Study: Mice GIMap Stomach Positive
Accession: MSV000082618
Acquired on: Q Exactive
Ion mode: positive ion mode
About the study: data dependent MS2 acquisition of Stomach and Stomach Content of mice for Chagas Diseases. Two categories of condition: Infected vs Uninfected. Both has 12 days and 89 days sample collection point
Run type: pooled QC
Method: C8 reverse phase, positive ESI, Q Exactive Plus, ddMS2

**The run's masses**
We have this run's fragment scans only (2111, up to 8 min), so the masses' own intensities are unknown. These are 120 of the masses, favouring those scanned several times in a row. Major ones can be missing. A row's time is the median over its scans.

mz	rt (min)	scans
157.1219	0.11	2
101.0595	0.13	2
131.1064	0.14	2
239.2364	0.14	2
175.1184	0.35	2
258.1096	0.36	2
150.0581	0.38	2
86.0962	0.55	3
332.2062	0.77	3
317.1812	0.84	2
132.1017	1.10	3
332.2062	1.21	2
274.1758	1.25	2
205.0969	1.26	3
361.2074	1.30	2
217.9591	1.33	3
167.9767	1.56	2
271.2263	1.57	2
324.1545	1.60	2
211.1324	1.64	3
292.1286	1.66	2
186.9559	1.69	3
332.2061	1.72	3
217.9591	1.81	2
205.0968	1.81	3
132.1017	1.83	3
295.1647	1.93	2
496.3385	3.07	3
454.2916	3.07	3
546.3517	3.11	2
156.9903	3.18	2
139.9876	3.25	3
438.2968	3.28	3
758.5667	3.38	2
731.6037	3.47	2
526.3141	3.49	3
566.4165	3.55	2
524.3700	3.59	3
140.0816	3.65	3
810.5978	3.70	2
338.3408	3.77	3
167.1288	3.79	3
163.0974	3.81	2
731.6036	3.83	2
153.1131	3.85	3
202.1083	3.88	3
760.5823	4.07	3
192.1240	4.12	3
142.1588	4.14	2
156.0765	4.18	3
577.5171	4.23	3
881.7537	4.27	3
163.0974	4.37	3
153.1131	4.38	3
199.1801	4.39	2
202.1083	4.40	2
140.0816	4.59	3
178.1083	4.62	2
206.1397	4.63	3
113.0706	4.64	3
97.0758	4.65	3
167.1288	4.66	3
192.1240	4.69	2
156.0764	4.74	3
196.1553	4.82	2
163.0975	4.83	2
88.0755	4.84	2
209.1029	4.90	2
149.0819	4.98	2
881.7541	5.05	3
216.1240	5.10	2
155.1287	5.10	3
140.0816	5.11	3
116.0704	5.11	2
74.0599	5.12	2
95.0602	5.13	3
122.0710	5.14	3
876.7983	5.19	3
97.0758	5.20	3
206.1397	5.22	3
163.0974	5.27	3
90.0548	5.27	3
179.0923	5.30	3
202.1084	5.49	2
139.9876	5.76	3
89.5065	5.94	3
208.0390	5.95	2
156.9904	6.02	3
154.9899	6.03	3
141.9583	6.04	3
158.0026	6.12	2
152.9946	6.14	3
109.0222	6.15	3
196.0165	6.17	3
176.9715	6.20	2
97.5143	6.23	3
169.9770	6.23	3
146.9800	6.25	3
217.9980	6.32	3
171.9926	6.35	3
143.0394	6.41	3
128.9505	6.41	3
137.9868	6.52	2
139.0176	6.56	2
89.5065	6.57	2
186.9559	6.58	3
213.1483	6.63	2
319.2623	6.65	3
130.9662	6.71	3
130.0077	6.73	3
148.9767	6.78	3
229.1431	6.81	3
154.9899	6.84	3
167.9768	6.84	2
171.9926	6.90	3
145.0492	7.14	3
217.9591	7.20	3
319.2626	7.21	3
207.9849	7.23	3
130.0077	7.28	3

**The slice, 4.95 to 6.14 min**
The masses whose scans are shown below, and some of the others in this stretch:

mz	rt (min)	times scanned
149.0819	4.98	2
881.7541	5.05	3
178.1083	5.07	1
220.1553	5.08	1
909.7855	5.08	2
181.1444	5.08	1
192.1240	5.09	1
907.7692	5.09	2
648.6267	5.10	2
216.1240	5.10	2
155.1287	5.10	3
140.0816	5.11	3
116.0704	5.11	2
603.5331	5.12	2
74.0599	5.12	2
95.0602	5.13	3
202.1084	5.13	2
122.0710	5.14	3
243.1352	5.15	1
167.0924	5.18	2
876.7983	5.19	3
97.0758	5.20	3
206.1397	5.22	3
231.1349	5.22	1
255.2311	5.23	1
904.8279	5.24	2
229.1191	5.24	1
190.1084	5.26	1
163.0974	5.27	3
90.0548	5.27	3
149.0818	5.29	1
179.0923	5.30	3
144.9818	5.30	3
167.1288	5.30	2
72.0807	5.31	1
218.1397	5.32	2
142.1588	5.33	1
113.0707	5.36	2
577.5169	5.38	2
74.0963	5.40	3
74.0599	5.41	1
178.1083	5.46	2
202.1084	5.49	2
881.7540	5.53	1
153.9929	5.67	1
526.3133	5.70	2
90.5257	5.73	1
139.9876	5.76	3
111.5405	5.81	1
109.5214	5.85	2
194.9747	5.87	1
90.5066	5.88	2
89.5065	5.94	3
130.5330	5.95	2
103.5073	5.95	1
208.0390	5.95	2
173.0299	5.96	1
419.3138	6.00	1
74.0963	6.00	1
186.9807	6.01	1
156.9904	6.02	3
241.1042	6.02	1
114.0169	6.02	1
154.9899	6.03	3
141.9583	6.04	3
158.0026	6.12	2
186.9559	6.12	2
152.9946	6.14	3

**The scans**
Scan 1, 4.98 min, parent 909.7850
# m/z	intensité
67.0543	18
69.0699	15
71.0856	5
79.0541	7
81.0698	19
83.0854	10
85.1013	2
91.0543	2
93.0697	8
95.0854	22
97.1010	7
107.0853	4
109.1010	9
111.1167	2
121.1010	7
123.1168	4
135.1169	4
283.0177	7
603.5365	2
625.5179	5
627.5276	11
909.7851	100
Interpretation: Best ion formula, uncertain: C57H106NaO6+.
Fragment ions:
- 67.0543 = C5H7+
- 69.0699 = C5H9+
- 71.0856 = C5H11+
- 79.0541 = C6H7+
- 81.0698 = C6H9+
- 83.0854 = C6H11+
- 85.1013 = C6H13+
- 91.0543 = C7H7+
- 93.0697 = C7H9+
- 95.0854 = C7H11+
- 97.1010 = C7H13+
- 107.0853 = C8H11+
- 109.1010 = C8H13+
- 111.1167 = C8H15+
- 121.1010 = C9H13+
- 123.1168 = C9H15+
- 135.1169 = C10H15+
- 625.5179 = C39H70NaO4+
- 909.7851 = precursor

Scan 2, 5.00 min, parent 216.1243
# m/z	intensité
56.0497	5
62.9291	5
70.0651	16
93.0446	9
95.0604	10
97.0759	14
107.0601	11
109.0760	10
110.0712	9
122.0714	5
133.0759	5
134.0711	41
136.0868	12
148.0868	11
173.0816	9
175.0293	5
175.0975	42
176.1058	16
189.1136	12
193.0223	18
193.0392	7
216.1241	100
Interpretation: Best ion formula, uncertain: C11H14N5+.
Fragment ions:
- 56.0497 = C3H6N+
- 70.0651 = C4H8N+
- 93.0446 = C5H5N2+
- 95.0604 = C5H7N2+
- 97.0759 = C5H9N2+
- 107.0601 = C6H7N2+
- 109.0760 = C6H9N2+
- 110.0712 = C5H8N3+
- 122.0714 = C6H8N3+ (loss of C5H6N2)
- 133.0759 = C8H9N2+ (loss of C3H5N3)
- 134.0711 = C7H8N3+ (loss of C4H6N2)
- 136.0868 = C7H10N3+ (loss of C4H4N2)
- 148.0868 = C8H10N3+ (loss of C3H4N2)
- 173.0816 = C9H9N4+ (loss of C2H5N)
- 175.0975 = C9H11N4+ (loss of C2H3N)
- 176.1058 = C9H12N4+•
- 189.1136 = C10H13N4+ (loss of HCN)
- 216.1241 = precursor

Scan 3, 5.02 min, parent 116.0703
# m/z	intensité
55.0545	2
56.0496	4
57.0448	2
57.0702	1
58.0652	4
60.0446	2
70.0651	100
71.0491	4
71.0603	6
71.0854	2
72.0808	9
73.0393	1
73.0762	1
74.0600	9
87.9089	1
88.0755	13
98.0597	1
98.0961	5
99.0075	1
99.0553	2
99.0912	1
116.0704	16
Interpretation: [M+H]+ of C5H9NO2, probably Proline, O=C(O)C1CCCN1. Likely class: Carboxylic acids and derivatives.
Fragment ions:
- 56.0496 = C3H6N+ (loss of C2H4O2)
- 70.0651 = C4H8N+ pyrrolinium (proline/pyrrolidine immonium)
- 71.0491 = C4H7O+ (loss of CH3NO)
- 72.0808 = C4H10N+ (loss of CO2)
- 74.0600 = C3H8NO+ (loss of C2H2O)
- 88.0755 = C4H10NO+ (loss of CO)
- 116.0704 = precursor
Structure candidates for C5H9NO2 [M+H]+, most likely first:
- Proline, O=C(O)C1CCCN1 81%
- not listed 19%

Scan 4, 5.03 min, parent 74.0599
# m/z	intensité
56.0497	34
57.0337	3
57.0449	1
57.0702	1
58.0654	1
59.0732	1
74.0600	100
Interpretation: Tentatively Aminoacetone, CC(=O)CN (C3H7NO, [M+H]+).
Fragment ions:
- 56.0497 = C3H6N+ (loss of H2O)
- 57.0337 = C3H5O+ (loss of NH3)
- 74.0600 = precursor
Structure candidates for C3H7NO [M+H]+, most likely first:
- Aminoacetone, CC(=O)CN 52%
- not listed 48%

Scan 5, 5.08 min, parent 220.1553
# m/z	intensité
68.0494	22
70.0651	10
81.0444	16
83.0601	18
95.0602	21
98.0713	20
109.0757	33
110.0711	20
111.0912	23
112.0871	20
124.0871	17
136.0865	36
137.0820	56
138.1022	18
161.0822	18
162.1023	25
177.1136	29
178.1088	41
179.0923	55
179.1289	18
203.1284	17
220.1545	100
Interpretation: Best ion formula, uncertain: C11H18N5+.
Fragment ions:
- 68.0494 = C4H6N+
- 70.0651 = C4H8N+
- 81.0444 = C4H5N2+
- 83.0601 = C4H7N2+
- 95.0602 = C5H7N2+
- 98.0713 = C4H8N3+
- 109.0757 = C6H9N2+
- 110.0711 = C5H8N3+
- 111.0912 = C6H11N2+
- 112.0871 = C5H10N3+
- 124.0871 = C6H10N3+ (loss of C5H8N2)
- 136.0865 = C7H10N3+ (loss of C4H8N2)
- 137.0820 = C6H9N4+ (loss of C5H9N)
- 138.1022 = C7H12N3+ (loss of C4H6N2)
- 161.0822 = C8H9N4+ (loss of C3H9N)
- 162.1023 = C9H12N3+ (loss of C2H6N2)
- 178.1088 = C8H12N5+ (loss of C3H6)
- 179.1289 = C9H15N4+ (loss of C2H3N)
- 203.1284 = C11H15N4+ (loss of NH3)
- 220.1545 = precursor

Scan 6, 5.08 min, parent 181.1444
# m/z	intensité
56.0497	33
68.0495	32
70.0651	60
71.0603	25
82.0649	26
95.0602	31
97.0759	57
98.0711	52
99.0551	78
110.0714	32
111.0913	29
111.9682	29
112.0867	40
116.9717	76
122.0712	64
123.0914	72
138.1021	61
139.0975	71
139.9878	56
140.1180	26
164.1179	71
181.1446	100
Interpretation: Composition C9H17N4+; not identified further.
Fragment ions:
- 56.0497 = C3H6N+
- 68.0495 = C4H6N+
- 70.0651 = C4H8N+
- 71.0603 = C3H7N2+
- 82.0649 = C5H8N+ (loss of C4H9N3)
- 95.0602 = C5H7N2+ (loss of C4H10N2)
- 97.0759 = C5H9N2+ (loss of C4H8N2)
- 98.0711 = C4H8N3+ (loss of C5H9N)
- 110.0714 = C5H8N3+ (loss of C4H9N)
- 111.0913 = C6H11N2+ (loss of C3H6N2)
- 112.0867 = C5H10N3+ (loss of C4H7N)
- 122.0712 = C6H8N3+ (loss of C3H9N)
- 123.0914 = C7H11N2+ (loss of C2H6N2)
- 138.1021 = C7H12N3+ (loss of C2H5N)
- 139.0975 = C6H11N4+ (loss of C3H6)
- 140.1180 = C7H14N3+ (loss of C2H3N)
- 164.1179 = C9H14N3+ (loss of NH3)
- 181.1446 = precursor

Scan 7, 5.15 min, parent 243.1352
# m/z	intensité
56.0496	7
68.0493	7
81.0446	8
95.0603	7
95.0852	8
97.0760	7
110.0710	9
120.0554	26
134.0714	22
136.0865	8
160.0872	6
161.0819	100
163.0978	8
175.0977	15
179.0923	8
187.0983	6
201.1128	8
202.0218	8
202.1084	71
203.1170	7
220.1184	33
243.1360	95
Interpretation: Best ion formula, uncertain: C12H15N6+. Another ion of the same compound would help confirm this.
Fragment ions:
- 56.0496 = C3H6N+
- 68.0493 = C4H6N+
- 81.0446 = C4H5N2+
- 95.0603 = C5H7N2+
- 95.0852 = C7H11+
- 97.0760 = C5H9N2+
- 110.0710 = C5H8N3+
- 120.0554 = C6H6N3+
- 134.0714 = C7H8N3+
- 136.0865 = C7H10N3+
- 160.0872 = C9H10N3+ (loss of C3H5N3)
- 161.0819 = C8H9N4+ (loss of C4H6N2)
- 163.0978 = C8H11N4+ (loss of C4H4N2)
- 175.0977 = C9H11N4+ (loss of C3H4N2)
- 187.0983 = C10H11N4+ (loss of C2H4N2)
- 201.1128 = C11H13N4+ (loss of CH2N2)
- 202.1084 = C10H12N5+ (loss of C2H3N)
- 243.1360 = precursor

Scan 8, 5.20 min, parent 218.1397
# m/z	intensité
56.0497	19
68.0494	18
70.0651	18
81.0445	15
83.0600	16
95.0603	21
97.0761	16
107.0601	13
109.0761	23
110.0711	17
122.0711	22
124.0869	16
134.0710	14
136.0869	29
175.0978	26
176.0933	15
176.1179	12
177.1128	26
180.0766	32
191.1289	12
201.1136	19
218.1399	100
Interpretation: Composition C11H16N5+; not identified further. Another ion of the same compound would help confirm this.
Fragment ions:
- 56.0497 = C3H6N+
- 68.0494 = C4H6N+
- 70.0651 = C4H8N+
- 81.0445 = C4H5N2+
- 83.0600 = C4H7N2+
- 95.0603 = C5H7N2+
- 97.0761 = C5H9N2+
- 107.0601 = C6H7N2+
- 109.0761 = C6H9N2+
- 110.0711 = C5H8N3+
- 122.0711 = C6H8N3+ (loss of C5H8N2)
- 124.0869 = C6H10N3+ (loss of C5H6N2)
- 134.0710 = C7H8N3+ (loss of C4H8N2)
- 136.0869 = C7H10N3+ (loss of C4H6N2)
- 175.0978 = C9H11N4+ (loss of C2H5N)
- 176.0933 = C8H10N5+ (loss of C3H6)
- 176.1179 = C10H14N3+ (loss of CH2N2)
- 191.1289 = C10H15N4+ (loss of HCN)
- 201.1136 = C11H13N4+ (loss of NH3)
- 218.1399 = precursor

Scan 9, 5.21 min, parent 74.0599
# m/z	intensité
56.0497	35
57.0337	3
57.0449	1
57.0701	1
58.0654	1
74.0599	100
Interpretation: Tentatively Aminoacetone, CC(=O)CN (C3H7NO, [M+H]+).
Fragment ions:
- 56.0497 = C3H6N+ (loss of H2O)
- 57.0337 = C3H5O+ (loss of NH3)
- 74.0599 = precursor
Structure candidates for C3H7NO [M+H]+, most likely first:
- Aminoacetone, CC(=O)CN 52%
- not listed 48%

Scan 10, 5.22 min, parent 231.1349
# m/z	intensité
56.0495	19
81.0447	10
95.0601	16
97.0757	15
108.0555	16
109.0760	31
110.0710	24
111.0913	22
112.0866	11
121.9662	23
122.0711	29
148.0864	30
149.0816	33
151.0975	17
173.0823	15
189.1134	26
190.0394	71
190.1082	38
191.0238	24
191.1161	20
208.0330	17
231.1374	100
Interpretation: By mass alone: 151.0975 C7H11N4+, 149.0816 C7H9N4+, 148.0864 C8H10N3+, 122.0711 C6H8N3+, 112.0866 C5H10N3+, 111.0913 C6H11N2+, 110.0710 C5H8N3+, 109.0760 C6H9N2+, 108.0555 C5H6N3+, 97.0757 C5H9N2+, 95.0601 C5H7N2+, 81.0447 C4H5N2+, 56.0495 C3H6N+. Often a marker: 110.0710 (histidine immonium); isomers are possible.

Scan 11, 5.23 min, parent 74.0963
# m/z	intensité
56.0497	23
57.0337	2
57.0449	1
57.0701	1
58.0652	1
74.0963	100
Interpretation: Best ion formula, uncertain: C4H12N+.

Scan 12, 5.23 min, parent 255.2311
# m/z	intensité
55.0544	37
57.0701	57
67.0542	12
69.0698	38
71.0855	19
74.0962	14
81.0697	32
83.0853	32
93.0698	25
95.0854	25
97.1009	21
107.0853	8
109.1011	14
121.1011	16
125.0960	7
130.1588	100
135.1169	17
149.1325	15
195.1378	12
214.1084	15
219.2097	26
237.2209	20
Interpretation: Composition C16H31O2+; not identified further. Likely class: Fatty Acyls.
Fragment ions:
- 55.0544 = C4H7+
- 57.0701 = C4H9+
- 67.0542 = C5H7+
- 69.0698 = C5H9+
- 71.0855 = C5H11+
- 81.0697 = C6H9+
- 83.0853 = C6H11+
- 93.0698 = C7H9+
- 95.0854 = C7H11+
- 97.1009 = C7H13+
- 107.0853 = C8H11+
- 109.1011 = C8H13+
- 121.1011 = C9H13+
- 125.0960 = C8H13O+
- 135.1169 = C10H15+
- 219.2097 = C16H27+ (loss of 2 H2O)
- 237.2209 = C16H29O+ (loss of H2O)

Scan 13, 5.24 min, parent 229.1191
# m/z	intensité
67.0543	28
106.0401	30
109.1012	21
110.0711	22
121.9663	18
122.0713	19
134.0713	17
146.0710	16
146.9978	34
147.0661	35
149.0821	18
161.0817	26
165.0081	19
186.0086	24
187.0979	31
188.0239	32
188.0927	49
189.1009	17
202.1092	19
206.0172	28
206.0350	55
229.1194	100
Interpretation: Best ion formula, uncertain: C11H13N6+. The call may need more than this one scan.
Fragment ions:
- 67.0543 = C5H7+
- 106.0401 = C5H4N3+
- 110.0711 = C5H8N3+
- 122.0713 = C6H8N3+
- 134.0713 = C7H8N3+ (loss of C4H5N3)
- 146.0710 = C8H8N3+ (loss of C3H5N3)
- 147.0661 = C7H7N4+ (loss of C4H6N2)
- 149.0821 = C7H9N4+ (loss of C4H4N2)
- 161.0817 = C8H9N4+ (loss of C3H4N2)
- 187.0979 = C10H11N4+ (loss of CH2N2)
- 188.0927 = C9H10N5+ (loss of C2H3N)
- 189.1009 = C9H11N5+•
- 202.1092 = C10H12N5+ (loss of HCN)
- 229.1194 = precursor

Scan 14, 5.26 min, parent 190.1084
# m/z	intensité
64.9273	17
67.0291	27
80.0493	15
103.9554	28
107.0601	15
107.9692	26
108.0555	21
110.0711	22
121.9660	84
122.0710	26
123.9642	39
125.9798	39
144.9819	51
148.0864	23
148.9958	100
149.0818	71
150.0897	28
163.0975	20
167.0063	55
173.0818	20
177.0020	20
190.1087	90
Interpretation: Composition C9H12N5+; not identified further. Another ion of the same compound would help confirm this. Much of the strong signal is not assigned to this ion.

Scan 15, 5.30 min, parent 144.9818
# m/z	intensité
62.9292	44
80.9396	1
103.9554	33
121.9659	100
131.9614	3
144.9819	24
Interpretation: Likely inorganic or metal-containing ion.

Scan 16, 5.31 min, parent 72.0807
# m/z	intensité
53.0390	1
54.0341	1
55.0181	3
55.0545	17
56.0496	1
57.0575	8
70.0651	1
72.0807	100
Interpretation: C4H10N+; most likely C4H9N as [M+H]+. No structure assigned.
Fragment ions:
- 55.0545 = C4H7+ (loss of NH3)
- 56.0496 = C3H6N+ (loss of CH4)
- 72.0807 = precursor
Structure candidates, most likely first:
- Pyrrolidine, C1CCNC1 as [M+H]+ 24%
- 1-amino-2-methylpropan-2-ol, CC(C)(O)CN as [M+H-H2O]+ 5%
- not listed 71%

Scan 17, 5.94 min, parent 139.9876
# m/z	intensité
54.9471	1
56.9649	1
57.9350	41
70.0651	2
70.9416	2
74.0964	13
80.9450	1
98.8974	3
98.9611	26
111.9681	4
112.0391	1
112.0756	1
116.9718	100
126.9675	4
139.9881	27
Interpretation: Likely inorganic or metal-containing ion. A better scan would help confirm this.

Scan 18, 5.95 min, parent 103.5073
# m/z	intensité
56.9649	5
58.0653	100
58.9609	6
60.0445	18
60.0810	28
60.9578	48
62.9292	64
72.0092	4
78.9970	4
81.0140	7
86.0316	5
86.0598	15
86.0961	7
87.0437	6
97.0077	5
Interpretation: Not annotated.

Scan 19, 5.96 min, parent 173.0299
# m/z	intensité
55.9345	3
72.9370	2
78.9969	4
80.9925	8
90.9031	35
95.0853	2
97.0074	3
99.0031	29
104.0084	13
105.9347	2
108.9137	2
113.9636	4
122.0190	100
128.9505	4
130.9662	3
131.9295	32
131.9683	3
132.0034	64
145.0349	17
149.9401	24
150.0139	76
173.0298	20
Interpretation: Likely inorganic or metal-containing ion.

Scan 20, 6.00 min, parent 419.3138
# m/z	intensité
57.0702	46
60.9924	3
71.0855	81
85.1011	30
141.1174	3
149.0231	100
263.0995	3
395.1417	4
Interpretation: C26H43O4+; most likely C26H42O4 as [M+H]+. No structure assigned. Likely class: Benzene and substituted derivatives.
Fragment ions:
- 57.0702 = C4H9+
- 71.0855 = C5H11+
- 85.1011 = C6H13+
- 149.0231 = C8H5O3+

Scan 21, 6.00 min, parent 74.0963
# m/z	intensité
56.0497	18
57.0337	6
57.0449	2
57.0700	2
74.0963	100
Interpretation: Best ion formula, uncertain: C4H12N+.

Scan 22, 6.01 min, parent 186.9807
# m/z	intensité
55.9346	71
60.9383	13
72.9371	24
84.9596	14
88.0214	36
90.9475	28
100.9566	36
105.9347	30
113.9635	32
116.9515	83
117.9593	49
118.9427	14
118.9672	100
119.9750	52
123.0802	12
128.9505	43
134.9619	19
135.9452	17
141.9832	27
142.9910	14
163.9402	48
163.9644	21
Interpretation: Likely inorganic or metal-containing ion.

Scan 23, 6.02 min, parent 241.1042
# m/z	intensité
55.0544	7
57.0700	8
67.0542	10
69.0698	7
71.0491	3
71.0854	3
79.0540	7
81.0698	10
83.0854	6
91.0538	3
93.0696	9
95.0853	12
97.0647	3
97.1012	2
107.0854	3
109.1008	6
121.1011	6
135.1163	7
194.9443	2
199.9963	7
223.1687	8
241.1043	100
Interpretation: Best ion formula, uncertain: C10H18NaO5+.
Fragment ions:
- 55.0544 = C4H7+
- 57.0700 = C4H9+
- 67.0542 = C5H7+
- 69.0698 = C5H9+
- 71.0491 = C4H7O+
- 71.0854 = C5H11+
- 79.0540 = C6H7+
- 81.0698 = C6H9+
- 83.0854 = C6H11+
- 91.0538 = C7H7+
- 93.0696 = C7H9+
- 95.0853 = C7H11+
- 97.0647 = C6H9O+
- 97.1012 = C7H13+
- 107.0854 = C8H11+
- 109.1008 = C8H13+
- 121.1011 = C9H13+
- 241.1043 = precursor

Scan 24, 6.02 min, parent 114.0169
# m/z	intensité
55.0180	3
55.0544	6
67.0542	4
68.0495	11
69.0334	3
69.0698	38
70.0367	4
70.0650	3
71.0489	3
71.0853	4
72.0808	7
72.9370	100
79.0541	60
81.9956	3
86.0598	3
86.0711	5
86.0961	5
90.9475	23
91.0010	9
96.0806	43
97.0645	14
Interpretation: No confident match or formula.

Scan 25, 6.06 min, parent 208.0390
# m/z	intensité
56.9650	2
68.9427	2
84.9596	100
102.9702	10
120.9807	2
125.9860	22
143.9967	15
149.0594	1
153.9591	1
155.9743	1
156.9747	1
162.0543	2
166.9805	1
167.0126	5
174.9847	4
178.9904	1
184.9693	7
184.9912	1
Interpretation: Likely inorganic or metal-containing ion.

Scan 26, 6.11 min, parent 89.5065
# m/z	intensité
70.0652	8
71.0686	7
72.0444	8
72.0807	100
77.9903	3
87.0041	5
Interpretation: No annotation.

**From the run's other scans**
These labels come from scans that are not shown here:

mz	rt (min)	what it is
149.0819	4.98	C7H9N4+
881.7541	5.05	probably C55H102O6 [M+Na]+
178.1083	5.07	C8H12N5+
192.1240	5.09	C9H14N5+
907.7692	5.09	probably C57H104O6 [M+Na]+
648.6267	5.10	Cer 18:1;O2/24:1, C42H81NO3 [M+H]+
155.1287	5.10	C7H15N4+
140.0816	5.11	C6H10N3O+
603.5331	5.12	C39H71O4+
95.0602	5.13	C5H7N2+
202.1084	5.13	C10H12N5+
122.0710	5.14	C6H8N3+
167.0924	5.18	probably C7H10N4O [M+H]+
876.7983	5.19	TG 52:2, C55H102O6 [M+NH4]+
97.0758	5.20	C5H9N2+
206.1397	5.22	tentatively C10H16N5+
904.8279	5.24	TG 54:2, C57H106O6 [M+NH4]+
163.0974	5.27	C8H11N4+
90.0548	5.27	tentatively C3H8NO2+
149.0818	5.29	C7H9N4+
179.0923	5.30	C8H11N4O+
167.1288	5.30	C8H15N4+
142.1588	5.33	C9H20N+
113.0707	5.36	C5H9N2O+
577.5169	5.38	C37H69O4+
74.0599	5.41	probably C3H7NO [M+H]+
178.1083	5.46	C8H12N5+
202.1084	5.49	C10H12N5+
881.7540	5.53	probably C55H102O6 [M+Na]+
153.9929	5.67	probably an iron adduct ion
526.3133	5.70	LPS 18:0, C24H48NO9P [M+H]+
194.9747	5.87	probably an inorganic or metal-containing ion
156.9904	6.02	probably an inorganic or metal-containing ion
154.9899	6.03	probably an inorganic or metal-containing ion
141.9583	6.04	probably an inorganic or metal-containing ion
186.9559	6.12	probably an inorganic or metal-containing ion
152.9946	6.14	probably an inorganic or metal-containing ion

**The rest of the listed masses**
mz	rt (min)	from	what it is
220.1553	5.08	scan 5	tentatively C11H18N5+
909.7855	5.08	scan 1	tentatively C57H106NaO6+
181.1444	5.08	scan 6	C9H17N4+
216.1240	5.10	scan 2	tentatively C11H14N5+
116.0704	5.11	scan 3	likely Proline, C5H9NO2 [M+H]+
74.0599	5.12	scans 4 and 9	tentatively Aminoacetone, C3H7NO [M+H]+
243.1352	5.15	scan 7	tentatively C12H15N6+
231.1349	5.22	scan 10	not assigned
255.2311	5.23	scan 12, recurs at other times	C16H31O2+ (perhaps background, or a peak's tail)
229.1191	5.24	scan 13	tentatively C11H13N6+
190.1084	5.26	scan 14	probably C9H12N5+ (the spectrum may be mixed)
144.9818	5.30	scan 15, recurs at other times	probably an inorganic or metal-containing ion (perhaps background, or a peak's tail)
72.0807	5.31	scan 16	probably C4H9N [M+H]+
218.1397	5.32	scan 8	probably C11H16N5+
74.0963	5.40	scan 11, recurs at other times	tentatively C4H12N+ (perhaps background, or a peak's tail)
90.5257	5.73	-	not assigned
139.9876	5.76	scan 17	probably an inorganic or metal-containing ion
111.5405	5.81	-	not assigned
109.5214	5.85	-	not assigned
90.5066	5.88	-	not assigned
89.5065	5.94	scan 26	not assigned
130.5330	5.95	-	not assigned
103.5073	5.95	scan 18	not assigned
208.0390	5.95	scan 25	probably an inorganic or metal-containing ion
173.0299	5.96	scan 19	probably an inorganic or metal-containing ion
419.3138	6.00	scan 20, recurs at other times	probably C26H42O4 [M+H]+ (perhaps background, or a peak's tail)
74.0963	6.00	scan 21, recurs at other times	tentatively C4H12N+ (perhaps background, or a peak's tail)
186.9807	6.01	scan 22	probably an inorganic or metal-containing ion
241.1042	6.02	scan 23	tentatively C10H18NaO5+
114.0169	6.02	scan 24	not assigned
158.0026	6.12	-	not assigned